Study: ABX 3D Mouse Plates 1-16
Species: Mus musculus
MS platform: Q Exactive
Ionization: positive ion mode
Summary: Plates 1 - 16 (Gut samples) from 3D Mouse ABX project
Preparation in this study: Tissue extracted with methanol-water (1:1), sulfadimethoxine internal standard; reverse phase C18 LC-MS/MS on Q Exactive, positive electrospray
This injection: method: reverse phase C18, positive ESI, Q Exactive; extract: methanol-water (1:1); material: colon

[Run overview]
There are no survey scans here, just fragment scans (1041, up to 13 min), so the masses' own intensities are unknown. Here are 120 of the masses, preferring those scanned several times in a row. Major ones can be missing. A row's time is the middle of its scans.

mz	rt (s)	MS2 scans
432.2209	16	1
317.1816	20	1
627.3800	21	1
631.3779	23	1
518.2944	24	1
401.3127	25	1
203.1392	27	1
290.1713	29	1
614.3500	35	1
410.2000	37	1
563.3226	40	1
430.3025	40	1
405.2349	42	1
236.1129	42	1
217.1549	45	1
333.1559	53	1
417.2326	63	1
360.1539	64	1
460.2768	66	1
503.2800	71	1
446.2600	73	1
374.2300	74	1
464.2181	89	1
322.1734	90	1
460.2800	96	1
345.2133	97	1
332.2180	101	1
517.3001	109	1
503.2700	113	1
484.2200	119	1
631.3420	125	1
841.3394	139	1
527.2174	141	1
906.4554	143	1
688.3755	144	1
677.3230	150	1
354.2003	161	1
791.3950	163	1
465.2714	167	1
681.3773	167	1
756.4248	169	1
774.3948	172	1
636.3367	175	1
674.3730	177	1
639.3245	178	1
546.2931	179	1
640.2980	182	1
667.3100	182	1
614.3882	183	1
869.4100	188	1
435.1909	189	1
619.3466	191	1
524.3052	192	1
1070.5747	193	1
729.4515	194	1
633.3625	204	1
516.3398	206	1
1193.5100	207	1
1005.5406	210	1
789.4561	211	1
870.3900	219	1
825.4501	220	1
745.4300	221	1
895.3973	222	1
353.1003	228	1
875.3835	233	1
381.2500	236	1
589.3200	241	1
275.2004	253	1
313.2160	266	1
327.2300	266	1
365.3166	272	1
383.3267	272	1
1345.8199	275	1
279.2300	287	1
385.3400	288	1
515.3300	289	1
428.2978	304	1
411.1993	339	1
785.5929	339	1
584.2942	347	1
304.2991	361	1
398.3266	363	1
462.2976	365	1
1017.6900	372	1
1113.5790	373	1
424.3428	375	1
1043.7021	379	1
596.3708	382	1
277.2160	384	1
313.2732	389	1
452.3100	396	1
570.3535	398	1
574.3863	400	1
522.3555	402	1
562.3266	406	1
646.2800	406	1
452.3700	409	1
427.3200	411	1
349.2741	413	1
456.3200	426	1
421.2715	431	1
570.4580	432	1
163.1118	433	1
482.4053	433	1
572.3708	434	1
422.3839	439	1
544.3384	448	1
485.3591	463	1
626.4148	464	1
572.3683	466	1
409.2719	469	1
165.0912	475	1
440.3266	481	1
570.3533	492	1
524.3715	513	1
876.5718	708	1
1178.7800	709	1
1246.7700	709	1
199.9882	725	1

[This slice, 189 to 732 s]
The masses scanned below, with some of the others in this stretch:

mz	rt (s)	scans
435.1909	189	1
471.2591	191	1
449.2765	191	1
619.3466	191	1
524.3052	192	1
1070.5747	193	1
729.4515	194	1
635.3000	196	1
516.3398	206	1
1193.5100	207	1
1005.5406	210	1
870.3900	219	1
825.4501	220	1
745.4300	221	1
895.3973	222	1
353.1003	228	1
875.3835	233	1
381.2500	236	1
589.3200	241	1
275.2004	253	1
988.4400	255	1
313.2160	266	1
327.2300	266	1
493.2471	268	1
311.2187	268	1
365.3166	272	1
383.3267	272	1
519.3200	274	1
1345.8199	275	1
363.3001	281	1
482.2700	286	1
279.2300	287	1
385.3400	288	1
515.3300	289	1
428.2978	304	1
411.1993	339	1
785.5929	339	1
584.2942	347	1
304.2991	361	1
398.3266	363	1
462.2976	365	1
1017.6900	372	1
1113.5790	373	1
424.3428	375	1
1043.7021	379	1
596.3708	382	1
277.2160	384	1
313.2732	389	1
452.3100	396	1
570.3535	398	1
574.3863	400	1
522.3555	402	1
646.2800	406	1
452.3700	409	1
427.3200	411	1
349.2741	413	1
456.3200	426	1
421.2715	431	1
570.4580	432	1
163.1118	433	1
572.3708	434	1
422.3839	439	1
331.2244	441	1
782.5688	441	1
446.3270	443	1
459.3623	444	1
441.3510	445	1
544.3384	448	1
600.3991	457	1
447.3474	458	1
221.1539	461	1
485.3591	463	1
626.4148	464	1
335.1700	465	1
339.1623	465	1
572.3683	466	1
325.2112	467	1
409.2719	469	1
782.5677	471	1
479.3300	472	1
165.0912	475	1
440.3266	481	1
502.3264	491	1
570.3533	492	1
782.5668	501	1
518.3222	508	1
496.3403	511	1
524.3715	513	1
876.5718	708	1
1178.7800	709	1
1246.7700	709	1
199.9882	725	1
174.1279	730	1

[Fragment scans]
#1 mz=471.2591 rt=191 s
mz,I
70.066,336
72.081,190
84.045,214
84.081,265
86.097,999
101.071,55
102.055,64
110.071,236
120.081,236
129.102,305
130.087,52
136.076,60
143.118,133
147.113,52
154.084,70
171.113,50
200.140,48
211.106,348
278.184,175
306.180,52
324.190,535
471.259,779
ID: Ion C23H36N4NaO5+, likely [M+Na]+ of C23H36N4O5; structure open. Another ion of the same compound would help confirm this.
Peak formulas, by exact mass:
- 471.259 precursor
- 324.190 C14H27N3NaO4+ (C9H9NO lost)
- 306.180 C14H25N3NaO3+ (C9H11NO2 lost)
- 278.184 C13H25N3NaO2+ (C10H11NO3 lost)
- 211.106 C8H16N2NaO3+
- 200.140 C9H18N3O2+
- 171.113 C8H15N2O2+
- 154.084 C6H13NNaO2+
- 147.113 C6H15N2O2+
- 143.118 C7H15N2O+
- 136.076 C8H10NO+
- 130.087 C6H12NO2+
- 120.081 C8H10N+
- 110.071 C5H8N3+
- 102.055 C4H8NO2+
- 101.071 C4H9N2O+
- 86.097 C5H12N+
- 84.081 C5H10N+
- 84.045 C4H6NO+
- 72.081 C4H10N+
- 70.066 C4H8N+

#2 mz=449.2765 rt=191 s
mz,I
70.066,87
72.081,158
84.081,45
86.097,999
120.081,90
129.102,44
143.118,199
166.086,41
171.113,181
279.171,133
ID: Comes out with scan 1, and together they fit one molecule, C23H36N4O5, as [M+Na]+ there and [M+H]+ here. Tentatively CC(C)CC(N)C(=O)NC(CC(C)C)C(=O)NCC(=O)NC(Cc1ccccc1)C(=O)O or a related isomer (C23H36N4O5, [M+H]+). Likely class: Polypeptides.
Peak formulas, by exact mass:
- 279.171 C15H23N2O3+ (C8H14N2O2 lost)
- 171.113 C8H15N2O2+
- 166.086 C9H12NO2+
- 143.118 C7H15N2O+
- 120.081 C8H10N+
- 86.097 C5H12N+
- 84.081 C5H10N+
- 72.081 C4H10N+
- 70.066 C4H8N+

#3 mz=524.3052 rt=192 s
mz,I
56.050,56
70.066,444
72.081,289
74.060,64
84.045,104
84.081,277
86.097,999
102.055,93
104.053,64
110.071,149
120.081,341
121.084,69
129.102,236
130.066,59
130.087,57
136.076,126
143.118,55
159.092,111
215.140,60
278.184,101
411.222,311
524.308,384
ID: Small ions: 159.092 C10H11N2+, 143.118 C7H15N2O+, 136.076 C8H10NO+, 130.087 C6H12NO2+, 130.066 C9H8N+, 120.081 C8H10N+, 110.071 C5H8N3+, 102.055 C4H8NO2+, 86.097 C5H12N+, 84.081 C5H10N+, 84.045 C4H6NO+, 74.060 C3H8NO+, 72.081 C4H10N+, 70.066 C4H8N+, 56.050 C3H6N+. Commonly read as 120.081 (phenylalanine immonium), 86.097 (leucine or isoleucine immonium), 84.081 (lysine or pipecolate immonium), though other structures fit.

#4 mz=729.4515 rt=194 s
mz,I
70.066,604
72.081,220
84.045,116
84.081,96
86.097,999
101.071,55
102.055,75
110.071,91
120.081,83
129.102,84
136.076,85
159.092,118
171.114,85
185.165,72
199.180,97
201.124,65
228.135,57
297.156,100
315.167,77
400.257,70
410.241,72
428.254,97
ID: Small ions: 159.092 C10H11N2+, 136.076 C8H10NO+, 120.081 C8H10N+, 110.071 C5H8N3+, 102.055 C4H8NO2+, 101.071 C4H9N2O+, 86.097 C5H12N+, 84.081 C5H10N+, 84.045 C4H6NO+, 72.081 C4H10N+, 70.066 C4H8N+. Commonly read as 86.097 (leucine or isoleucine immonium), 70.066 (proline immonium), though other structures fit.

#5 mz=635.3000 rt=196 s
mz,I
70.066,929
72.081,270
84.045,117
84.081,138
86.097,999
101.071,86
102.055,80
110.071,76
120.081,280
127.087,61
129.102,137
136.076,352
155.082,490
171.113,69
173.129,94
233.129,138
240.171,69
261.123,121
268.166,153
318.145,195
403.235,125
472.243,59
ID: Small ions: 173.129 C8H17N2O2+, 171.113 C8H15N2O2+, 155.082 C7H11N2O2+, 136.076 C8H10NO+, 127.087 C6H11N2O+, 120.081 C8H10N+, 110.071 C5H8N3+, 102.055 C4H8NO2+, 101.071 C4H9N2O+, 86.097 C5H12N+, 84.081 C5H10N+, 84.045 C4H6NO+, 72.081 C4H10N+, 70.066 C4H8N+. Commonly read as 136.076 (tyrosine immonium), 120.081 (phenylalanine immonium), 86.097 (leucine or isoleucine immonium), though other structures fit.

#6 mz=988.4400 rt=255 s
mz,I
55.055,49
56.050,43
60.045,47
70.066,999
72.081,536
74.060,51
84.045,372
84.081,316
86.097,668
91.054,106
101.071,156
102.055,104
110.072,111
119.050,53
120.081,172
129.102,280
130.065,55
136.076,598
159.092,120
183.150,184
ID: Small ions: 159.092 C10H11N2+, 136.076 C8H10NO+, 130.065 C9H8N+, 120.081 C8H10N+, 110.072 C5H8N3+, 102.055 C4H8NO2+, 101.071 C4H9N2O+, 91.054 C7H7+, 86.097 C5H12N+, 84.081 C5H10N+, 84.045 C4H6NO+, 74.060 C3H8NO+, 72.081 C4H10N+, 70.066 C4H8N+. Commonly read as 136.076 (tyrosine immonium), 120.081 (phenylalanine immonium), 86.097 (leucine or isoleucine immonium), though other structures fit.

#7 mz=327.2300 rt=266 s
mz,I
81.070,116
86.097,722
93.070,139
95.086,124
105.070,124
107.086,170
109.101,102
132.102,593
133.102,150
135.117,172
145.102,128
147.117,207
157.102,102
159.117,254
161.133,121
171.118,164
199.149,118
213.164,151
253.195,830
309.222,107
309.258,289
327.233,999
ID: Small ions: 161.133 C12H17+, 159.117 C12H15+, 147.117 C11H15+, 145.102 C11H13+, 135.117 C10H15+, 133.102 C10H13+, 132.102 C6H14NO2+, 109.101 C8H13+, 107.086 C8H11+, 105.070 C8H9+, 95.086 C7H11+, 93.070 C7H9+, 86.097 C5H12N+, 81.070 C6H9+. Commonly read as 86.097 (leucine or isoleucine immonium), though other structures fit.

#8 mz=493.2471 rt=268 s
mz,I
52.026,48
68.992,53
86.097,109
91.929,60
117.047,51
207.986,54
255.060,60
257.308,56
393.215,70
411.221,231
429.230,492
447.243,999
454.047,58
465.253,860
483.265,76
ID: Precursor loses CO to 465.253, CH2O2 to 447.243, CH2O2 + H2O to 429.230. Small ions: 86.097 C5H12N+.

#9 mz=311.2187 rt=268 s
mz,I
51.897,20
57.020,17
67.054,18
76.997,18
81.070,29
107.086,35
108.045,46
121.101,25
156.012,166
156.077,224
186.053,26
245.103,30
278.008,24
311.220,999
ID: Small ions: 156.077 C6H10N3O2+, 108.045 C6H6NO+, 107.086 C8H11+, 81.070 C6H9+, 67.054 C5H7+.

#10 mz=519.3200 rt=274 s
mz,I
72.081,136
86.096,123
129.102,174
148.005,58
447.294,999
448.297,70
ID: Small ions: 86.096 C5H12N+, 72.081 C4H10N+.

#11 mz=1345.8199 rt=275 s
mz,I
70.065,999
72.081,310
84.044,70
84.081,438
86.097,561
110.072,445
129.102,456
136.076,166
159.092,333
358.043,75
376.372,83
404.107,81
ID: Small ions: 159.092 C10H11N2+, 136.076 C8H10NO+, 110.072 C5H8N3+, 86.097 C5H12N+, 84.081 C5H10N+, 84.044 C4H6NO+, 72.081 C4H10N+, 70.065 C4H8N+. Commonly read as 159.092 (tryptophan immonium), 136.076 (tyrosine immonium), 110.072 (histidine immonium), though other structures fit.

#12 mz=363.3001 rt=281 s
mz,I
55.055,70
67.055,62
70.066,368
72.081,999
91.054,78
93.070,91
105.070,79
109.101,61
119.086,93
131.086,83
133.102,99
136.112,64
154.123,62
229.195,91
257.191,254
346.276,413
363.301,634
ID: Best ion formula, uncertain: C22H39N2O2+.
Peak formulas, by exact mass:
- 363.301 precursor
- 229.195 C17H25+ (C5H14N2O2 lost)
- 154.123 C9H16NO+
- 136.112 C9H14N+
- 133.102 C10H13+
- 131.086 C10H11+
- 119.086 C9H11+
- 109.101 C8H13+
- 105.070 C8H9+
- 93.070 C7H9+
- 91.054 C7H7+
- 72.081 C4H10N+
- 70.066 C4H8N+
- 67.055 C5H7+
- 55.055 C4H7+

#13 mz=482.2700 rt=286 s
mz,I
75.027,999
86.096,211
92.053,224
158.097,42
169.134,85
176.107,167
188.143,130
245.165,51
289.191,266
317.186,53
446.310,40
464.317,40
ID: Small ions: 169.134 C9H17N2O+, 86.096 C5H12N+. Commonly read as 86.096 (leucine or isoleucine immonium), though other structures fit.

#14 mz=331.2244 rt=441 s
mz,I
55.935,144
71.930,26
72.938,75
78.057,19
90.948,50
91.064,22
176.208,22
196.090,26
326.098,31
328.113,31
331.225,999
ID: Best ion formula, uncertain: C19H32NaO3+. Another ion of the same compound would help confirm this.

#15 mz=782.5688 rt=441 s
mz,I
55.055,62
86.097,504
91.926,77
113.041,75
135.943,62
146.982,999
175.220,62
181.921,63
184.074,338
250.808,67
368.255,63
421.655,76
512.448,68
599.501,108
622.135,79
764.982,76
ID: Likely the lipid PC 34:1 (C42H82NO8P, [M+Na]+).
Peak formulas, by exact mass:
- 599.501 C37H68NaO4+ (C5H14NO4P lost)
- 146.982 C2H5NaO4P+
- 86.097 C5H12N+
- 55.055 C4H7+

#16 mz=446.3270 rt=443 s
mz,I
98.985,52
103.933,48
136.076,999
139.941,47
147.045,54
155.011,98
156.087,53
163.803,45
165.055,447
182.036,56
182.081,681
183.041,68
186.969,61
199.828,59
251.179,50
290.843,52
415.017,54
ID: Ion formula C27H44NO4+; adduct and structure open. Likely class: Carboxylic acids and derivatives. A better scan would help confirm this.
Peak formulas, by exact mass:
- 182.081 C9H12NO3+
- 165.055 C9H9O3+
- 147.045 C9H7O2+
- 136.076 C8H10NO+

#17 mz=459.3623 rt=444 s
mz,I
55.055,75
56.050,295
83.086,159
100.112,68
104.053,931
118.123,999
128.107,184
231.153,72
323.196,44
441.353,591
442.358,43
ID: Ion C25H51N2O3S+, likely [M+H]+ of C25H50N2O3S; structure open. Likely class: Carboxylic acids and derivatives.
Candidates for C25H50N2O3S [M+H]+, with the chance of each:
- 0.10 CCCCCCCCCCCCCC(=O)NC(CCSC)C(=O)NC(CO)CC(C)C (in silico)
- 0.90 other
Peak formulas, by exact mass:
- 441.353 C25H49N2O2S+ (H2O lost)
- 231.153 C11H23N2OS+
- 128.107 C7H14NO+
- 118.123 C6H16NO+
- 104.053 C4H10NS+
- 100.112 C6H14N+
- 83.086 C6H11+
- 56.050 C3H6N+
- 55.055 C4H7+

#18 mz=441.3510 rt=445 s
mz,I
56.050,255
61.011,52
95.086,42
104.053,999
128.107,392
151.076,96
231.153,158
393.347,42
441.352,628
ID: Elutes with scan 17, and the two masses fit one molecule, C25H50N2O3S, as [M+H]+ there and [M+H-H2O]+ here. That would make the ion C25H49N2O2S+.
Peak formulas, by exact mass:
- 441.352 precursor
- 393.347 C24H45N2O2+ (CH4S lost)
- 231.153 C11H23N2OS+
- 151.076 C9H11O2+
- 128.107 C7H14NO+
- 104.053 C4H10NS+
- 95.086 C7H11+
- 61.011 C2H5S+
- 56.050 C3H6N+

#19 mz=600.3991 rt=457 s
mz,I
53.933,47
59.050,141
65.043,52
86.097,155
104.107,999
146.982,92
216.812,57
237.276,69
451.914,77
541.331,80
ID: Ion C30H60NNaO7P+, likely [M+Na]+ of C30H60NO7P; structure open. Likely class: Glycerophospholipids.
Peak formulas, by exact mass:
- 146.982 C2H5NaO4P+
- 104.107 C5H14NO+
- 86.097 C5H12N+
- 59.050 C3H7O+

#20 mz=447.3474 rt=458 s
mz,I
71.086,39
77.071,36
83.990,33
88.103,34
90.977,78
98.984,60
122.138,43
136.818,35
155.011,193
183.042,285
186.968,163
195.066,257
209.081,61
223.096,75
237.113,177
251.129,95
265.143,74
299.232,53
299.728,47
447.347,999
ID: Best ion formula, uncertain: C28H47O4+. A better scan would help confirm this.

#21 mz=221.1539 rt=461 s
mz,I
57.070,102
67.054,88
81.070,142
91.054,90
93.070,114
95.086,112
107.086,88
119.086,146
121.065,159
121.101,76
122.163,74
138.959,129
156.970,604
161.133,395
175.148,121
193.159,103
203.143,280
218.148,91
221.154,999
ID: Ion formula C14H21O2+; adduct and structure open.
Candidates for C14H20O2 [M+H]+, with the chance of each:
- 0.10 C=C1CCCC2(C)CC3OC(=O)CC3CC12
- 0.10 3a-cyclohexyl-3,4,5,7a-tetrahydro-1-benzofuran-2-one, O=C1CC2(C3CCCCC3)CCC=CC2O1
- 0.04 5-[3-(2-bicyclo[2.2.1]hept-5-enyl)propyl]oxolan-2-one, O=C1CCC(CCCC2CC3C=CC2C3)O1
- 0.03 O=C1CC2(CC3CCC2C3)C2(CCCC2)O1
- 0.73 other
Peak formulas, by exact mass:
- 221.154 precursor
- 203.143 C14H19O+ (H2O lost)
- 193.159 C13H21O+ (CO lost)
- 175.148 C13H19+ (CH2O2 lost)
- 161.133 C12H17+ (C2H4O2 lost)
- 121.101 C9H13+ (C5H8O2 lost)
- 121.065 C8H9O+ (C6H12O lost)
- 119.086 C9H11+ (C5H10O2 lost)
- 107.086 C8H11+ (C6H10O2 lost)
- 95.086 C7H11+ (C7H10O2 lost)
- 93.070 C7H9+ (C7H12O2 lost)
- 91.054 C7H7+ (C7H14O2 lost)
- 81.070 C6H9+ (C8H12O2 lost)
- 67.054 C5H7+ (C9H14O2 lost)
- 57.070 C4H9+ (C10H12O2 lost)

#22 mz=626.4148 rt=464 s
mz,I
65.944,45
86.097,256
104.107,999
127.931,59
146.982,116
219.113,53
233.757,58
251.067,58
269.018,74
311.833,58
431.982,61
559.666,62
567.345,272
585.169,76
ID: Best ion formula, uncertain: C32H62NNaO7P+. Likely class: Glycerophospholipids.
Peak formulas, by exact mass:
- 567.345 C29H53NaO7P+ (C3H9N lost)
- 251.067 C7H17NaO6P+
- 219.113 C8H21NaO3P+
- 146.982 C2H5NaO4P+
- 104.107 C5H14NO+
- 86.097 C5H12N+

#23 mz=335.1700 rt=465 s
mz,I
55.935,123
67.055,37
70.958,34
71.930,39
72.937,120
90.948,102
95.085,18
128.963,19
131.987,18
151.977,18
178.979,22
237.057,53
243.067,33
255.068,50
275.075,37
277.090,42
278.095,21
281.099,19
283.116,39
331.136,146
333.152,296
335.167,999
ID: Small ions: 95.085 C7H11+, 67.055 C5H7+.

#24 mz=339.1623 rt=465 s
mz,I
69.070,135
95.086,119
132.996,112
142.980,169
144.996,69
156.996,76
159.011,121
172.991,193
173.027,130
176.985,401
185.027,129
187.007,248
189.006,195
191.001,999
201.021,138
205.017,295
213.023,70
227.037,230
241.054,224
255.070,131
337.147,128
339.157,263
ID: Small ions: 95.086 C7H11+, 69.070 C5H9+.

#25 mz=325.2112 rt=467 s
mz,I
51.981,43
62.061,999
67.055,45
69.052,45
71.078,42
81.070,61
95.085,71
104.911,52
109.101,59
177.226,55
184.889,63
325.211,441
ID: Small ions: 109.101 C8H13+, 95.085 C7H11+, 81.070 C6H9+, 62.061 C2H8NO+. Ranked ion formulas (unconfirmed): C17H29N2O4+, score 0.24.

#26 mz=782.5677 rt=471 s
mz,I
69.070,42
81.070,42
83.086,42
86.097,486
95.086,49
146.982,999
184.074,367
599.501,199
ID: Ion C42H82NNaO8P+, likely [M+Na]+ of C42H82NO8P; structure open. Likely class: Glycerophospholipids.
Peak formulas, by exact mass:
- 599.501 C37H68NaO4+ (C5H14NO4P lost)
- 146.982 C2H5NaO4P+
- 95.086 C7H11+
- 86.097 C5H12N+
- 83.086 C6H11+
- 81.070 C6H9+
- 69.070 C5H9+

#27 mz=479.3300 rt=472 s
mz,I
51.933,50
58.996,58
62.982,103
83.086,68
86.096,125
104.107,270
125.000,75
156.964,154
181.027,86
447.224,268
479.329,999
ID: Small ions: 104.107 C5H14NO+, 86.096 C5H12N+, 83.086 C6H11+. Commonly read as 104.107 (choline), 86.096 (leucine or isoleucine immonium), though other structures fit.

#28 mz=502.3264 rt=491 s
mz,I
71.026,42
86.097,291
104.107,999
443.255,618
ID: Ion C24H50NNaO6P+, likely [M+Na]+ of C24H50NO6P; structure open. Likely class: Glycerophospholipids.
Peak formulas, by exact mass:
- 443.255 C21H41NaO6P+ (C3H9N lost)
- 104.107 C5H14NO+
- 86.097 C5H12N+

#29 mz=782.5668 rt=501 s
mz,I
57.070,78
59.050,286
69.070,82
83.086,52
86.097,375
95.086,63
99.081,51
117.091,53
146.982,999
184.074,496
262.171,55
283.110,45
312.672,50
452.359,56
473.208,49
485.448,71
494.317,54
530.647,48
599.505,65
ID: Likely the lipid PC 34:1 (C42H82NO8P, [M+Na]+).
Peak formulas, by exact mass:
- 599.505 C39H67O4+
- 146.982 C2H5NaO4P+
- 117.091 C6H13O2+
- 99.081 C6H11O+
- 95.086 C7H11+
- 86.097 C5H12N+
- 83.086 C6H11+
- 69.070 C5H9+
- 59.050 C3H7O+
- 57.070 C4H9+

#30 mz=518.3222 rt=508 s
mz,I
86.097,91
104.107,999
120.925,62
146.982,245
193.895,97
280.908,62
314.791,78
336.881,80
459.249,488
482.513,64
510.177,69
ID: Likely the lipid LPC 16:0 (C24H50NO7P, [M+Na]+).
Peak formulas, by exact mass:
- 459.249 C21H41NaO7P+ (C3H9N lost)
- 146.982 C2H5NaO4P+
- 104.107 C5H14NO+
- 86.097 C5H12N+

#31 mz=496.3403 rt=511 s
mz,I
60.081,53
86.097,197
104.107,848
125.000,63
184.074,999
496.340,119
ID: Comes out with scan 30, and together they fit one molecule, C24H50NO7P, as [M+Na]+ there and [M+H]+ here. Level 3: LPC 16:0 | C24H50NO7P | [M+H]+. Branching and the place of the chain on the backbone are not determined.
Peak formulas, by exact mass:
- 496.340 precursor
- 184.074 C5H15NO4P+
- 125.000 C2H6O4P+
- 104.107 C5H14NO+
- 86.097 C5H12N+
- 60.081 C3H10N+

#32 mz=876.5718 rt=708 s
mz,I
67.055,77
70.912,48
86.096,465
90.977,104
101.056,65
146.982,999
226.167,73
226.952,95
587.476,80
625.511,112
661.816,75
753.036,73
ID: Small ions: 86.096 C5H12N+, 67.055 C5H7+. Commonly read as 86.096 (leucine or isoleucine immonium), though other structures fit.

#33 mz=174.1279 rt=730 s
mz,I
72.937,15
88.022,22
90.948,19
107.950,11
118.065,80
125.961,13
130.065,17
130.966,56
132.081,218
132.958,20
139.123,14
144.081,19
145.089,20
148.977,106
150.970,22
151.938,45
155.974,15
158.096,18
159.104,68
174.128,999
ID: [M+H]+ of C12H15N, probably 2,2,4-Trimethyl-1,2-dihydroquinoline, CC1=CC(C)(C)Nc2ccccc21.
Candidates for C12H15N [M+H]+, with the chance of each:
- 0.78 2,2,4-Trimethyl-1,2-dihydroquinoline, CC1=CC(C)(C)Nc2ccccc21
- 0.22 other
Peak formulas, by exact mass:
- 174.128 precursor
- 159.104 C11H13N+•
- 158.096 C11H12N+ (CH4 lost)
- 144.081 C10H10N+ (C2H6 lost)
- 132.081 C9H10N+ (C3H6 lost)
- 130.065 C9H8N+ (C3H8 lost)
- 118.065 C8H8N+ (C4H8 lost)

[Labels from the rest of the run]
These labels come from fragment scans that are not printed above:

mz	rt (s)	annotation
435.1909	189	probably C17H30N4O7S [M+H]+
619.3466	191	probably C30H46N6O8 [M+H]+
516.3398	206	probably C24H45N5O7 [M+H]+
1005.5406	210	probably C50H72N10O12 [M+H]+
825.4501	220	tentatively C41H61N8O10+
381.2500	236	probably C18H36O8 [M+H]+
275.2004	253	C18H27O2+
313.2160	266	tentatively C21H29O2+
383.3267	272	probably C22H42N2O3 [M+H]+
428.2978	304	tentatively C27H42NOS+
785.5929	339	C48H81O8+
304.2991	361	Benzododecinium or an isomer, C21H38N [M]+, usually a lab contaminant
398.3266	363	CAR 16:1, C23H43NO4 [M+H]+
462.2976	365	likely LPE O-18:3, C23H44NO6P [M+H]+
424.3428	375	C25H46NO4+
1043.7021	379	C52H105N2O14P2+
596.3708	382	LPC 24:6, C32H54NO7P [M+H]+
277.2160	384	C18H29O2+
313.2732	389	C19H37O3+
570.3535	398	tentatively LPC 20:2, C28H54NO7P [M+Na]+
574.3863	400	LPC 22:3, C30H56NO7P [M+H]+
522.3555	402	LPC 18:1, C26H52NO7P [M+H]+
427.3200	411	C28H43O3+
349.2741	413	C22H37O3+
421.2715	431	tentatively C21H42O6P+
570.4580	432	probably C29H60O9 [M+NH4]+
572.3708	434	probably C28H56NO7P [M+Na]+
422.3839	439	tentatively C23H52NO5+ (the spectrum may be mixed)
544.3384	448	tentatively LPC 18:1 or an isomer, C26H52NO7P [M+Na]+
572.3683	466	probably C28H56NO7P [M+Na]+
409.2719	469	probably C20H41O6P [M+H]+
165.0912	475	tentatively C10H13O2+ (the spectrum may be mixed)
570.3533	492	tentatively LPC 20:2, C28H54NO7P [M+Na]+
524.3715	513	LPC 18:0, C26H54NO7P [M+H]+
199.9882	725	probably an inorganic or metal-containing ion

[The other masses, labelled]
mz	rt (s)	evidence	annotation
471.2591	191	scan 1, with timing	probably [M+Na]+ of the molecule that gives 449.2765 (C23H36N4O5)
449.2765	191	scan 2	tentatively CC(C)CC(N)C(=O)NC(CC(C)C)C(=O)NCC(=O)NC(Cc1ccccc1)C(=O)O or an isomer, C23H36N4O5 [M+H]+
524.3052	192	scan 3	unassigned
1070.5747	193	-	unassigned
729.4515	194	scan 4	unassigned
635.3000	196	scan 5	unassigned
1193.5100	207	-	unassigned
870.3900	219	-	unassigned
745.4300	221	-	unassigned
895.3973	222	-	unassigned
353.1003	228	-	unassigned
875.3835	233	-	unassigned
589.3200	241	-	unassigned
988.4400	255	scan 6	unassigned
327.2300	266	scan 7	unassigned
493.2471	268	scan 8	unassigned
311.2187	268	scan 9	unassigned
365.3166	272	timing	probably [M+H-H2O]+ of the molecule that gives 383.3267 (C22H42N2O3)
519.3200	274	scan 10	unassigned
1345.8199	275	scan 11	unassigned
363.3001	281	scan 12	tentatively C22H39N2O2+
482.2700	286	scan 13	unassigned
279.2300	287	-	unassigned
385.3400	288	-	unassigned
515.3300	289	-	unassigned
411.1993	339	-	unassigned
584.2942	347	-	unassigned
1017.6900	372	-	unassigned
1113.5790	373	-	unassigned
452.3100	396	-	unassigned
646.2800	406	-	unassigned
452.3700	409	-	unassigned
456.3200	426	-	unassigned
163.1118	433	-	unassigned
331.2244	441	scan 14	tentatively C19H32NaO3+
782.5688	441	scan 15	likely PC 34:1, C42H82NO8P [M+Na]+
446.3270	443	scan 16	probably C27H44NO4+
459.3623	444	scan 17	probably C25H50N2O3S [M+H]+
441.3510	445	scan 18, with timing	probably [M+H-H2O]+ of the molecule that gives 459.3623 (C25H50N2O3S)
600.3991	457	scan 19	probably C30H60NO7P [M+Na]+
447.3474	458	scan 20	tentatively C28H47O4+
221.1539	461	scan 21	C14H21O2+
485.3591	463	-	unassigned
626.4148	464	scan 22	tentatively C32H62NNaO7P+
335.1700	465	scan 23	unassigned
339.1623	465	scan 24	unassigned
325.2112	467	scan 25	unassigned
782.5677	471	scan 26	probably C42H82NO8P [M+Na]+
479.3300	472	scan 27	unassigned
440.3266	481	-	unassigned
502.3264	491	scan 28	probably C24H50NO6P [M+Na]+
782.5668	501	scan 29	likely PC 34:1, C42H82NO8P [M+Na]+
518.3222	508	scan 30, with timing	probably [M+Na]+ of the molecule that gives 496.3403 (LPC 16:0)
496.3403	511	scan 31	LPC 16:0, C24H50NO7P [M+H]+
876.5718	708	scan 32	unassigned
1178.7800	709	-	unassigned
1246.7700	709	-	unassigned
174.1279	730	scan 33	likely 2,2,4-Trimethyl-1,2-dihydroquinoline, C12H15N [M+H]+, usually a lab contaminant

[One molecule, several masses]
- At 191 s, 2 masses probably come from one molecule, tentatively CC(C)CC(N)C(=O)NC(CC(C)C)C(=O)NCC(=O)NC(Cc1ccccc1)C(=O)O or an isomer (C23H36N4O5): 449.2765 [M+H]+ and 471.2591 [M+Na]+.
- At 272 s, 2 masses probably come from one molecule, C22H42N2O3: 383.3267 [M+H]+ and 365.3166 [M+H-H2O]+.
- At 444 s, 2 masses probably come from one molecule, C25H50N2O3S: 459.3623 [M+H]+ and 441.3510 [M+H-H2O]+.
- At 511 s, 2 masses probably come from one molecule, LPC 16:0 (C24H50NO7P): 496.3403 [M+H]+ and 518.3222 [M+Na]+.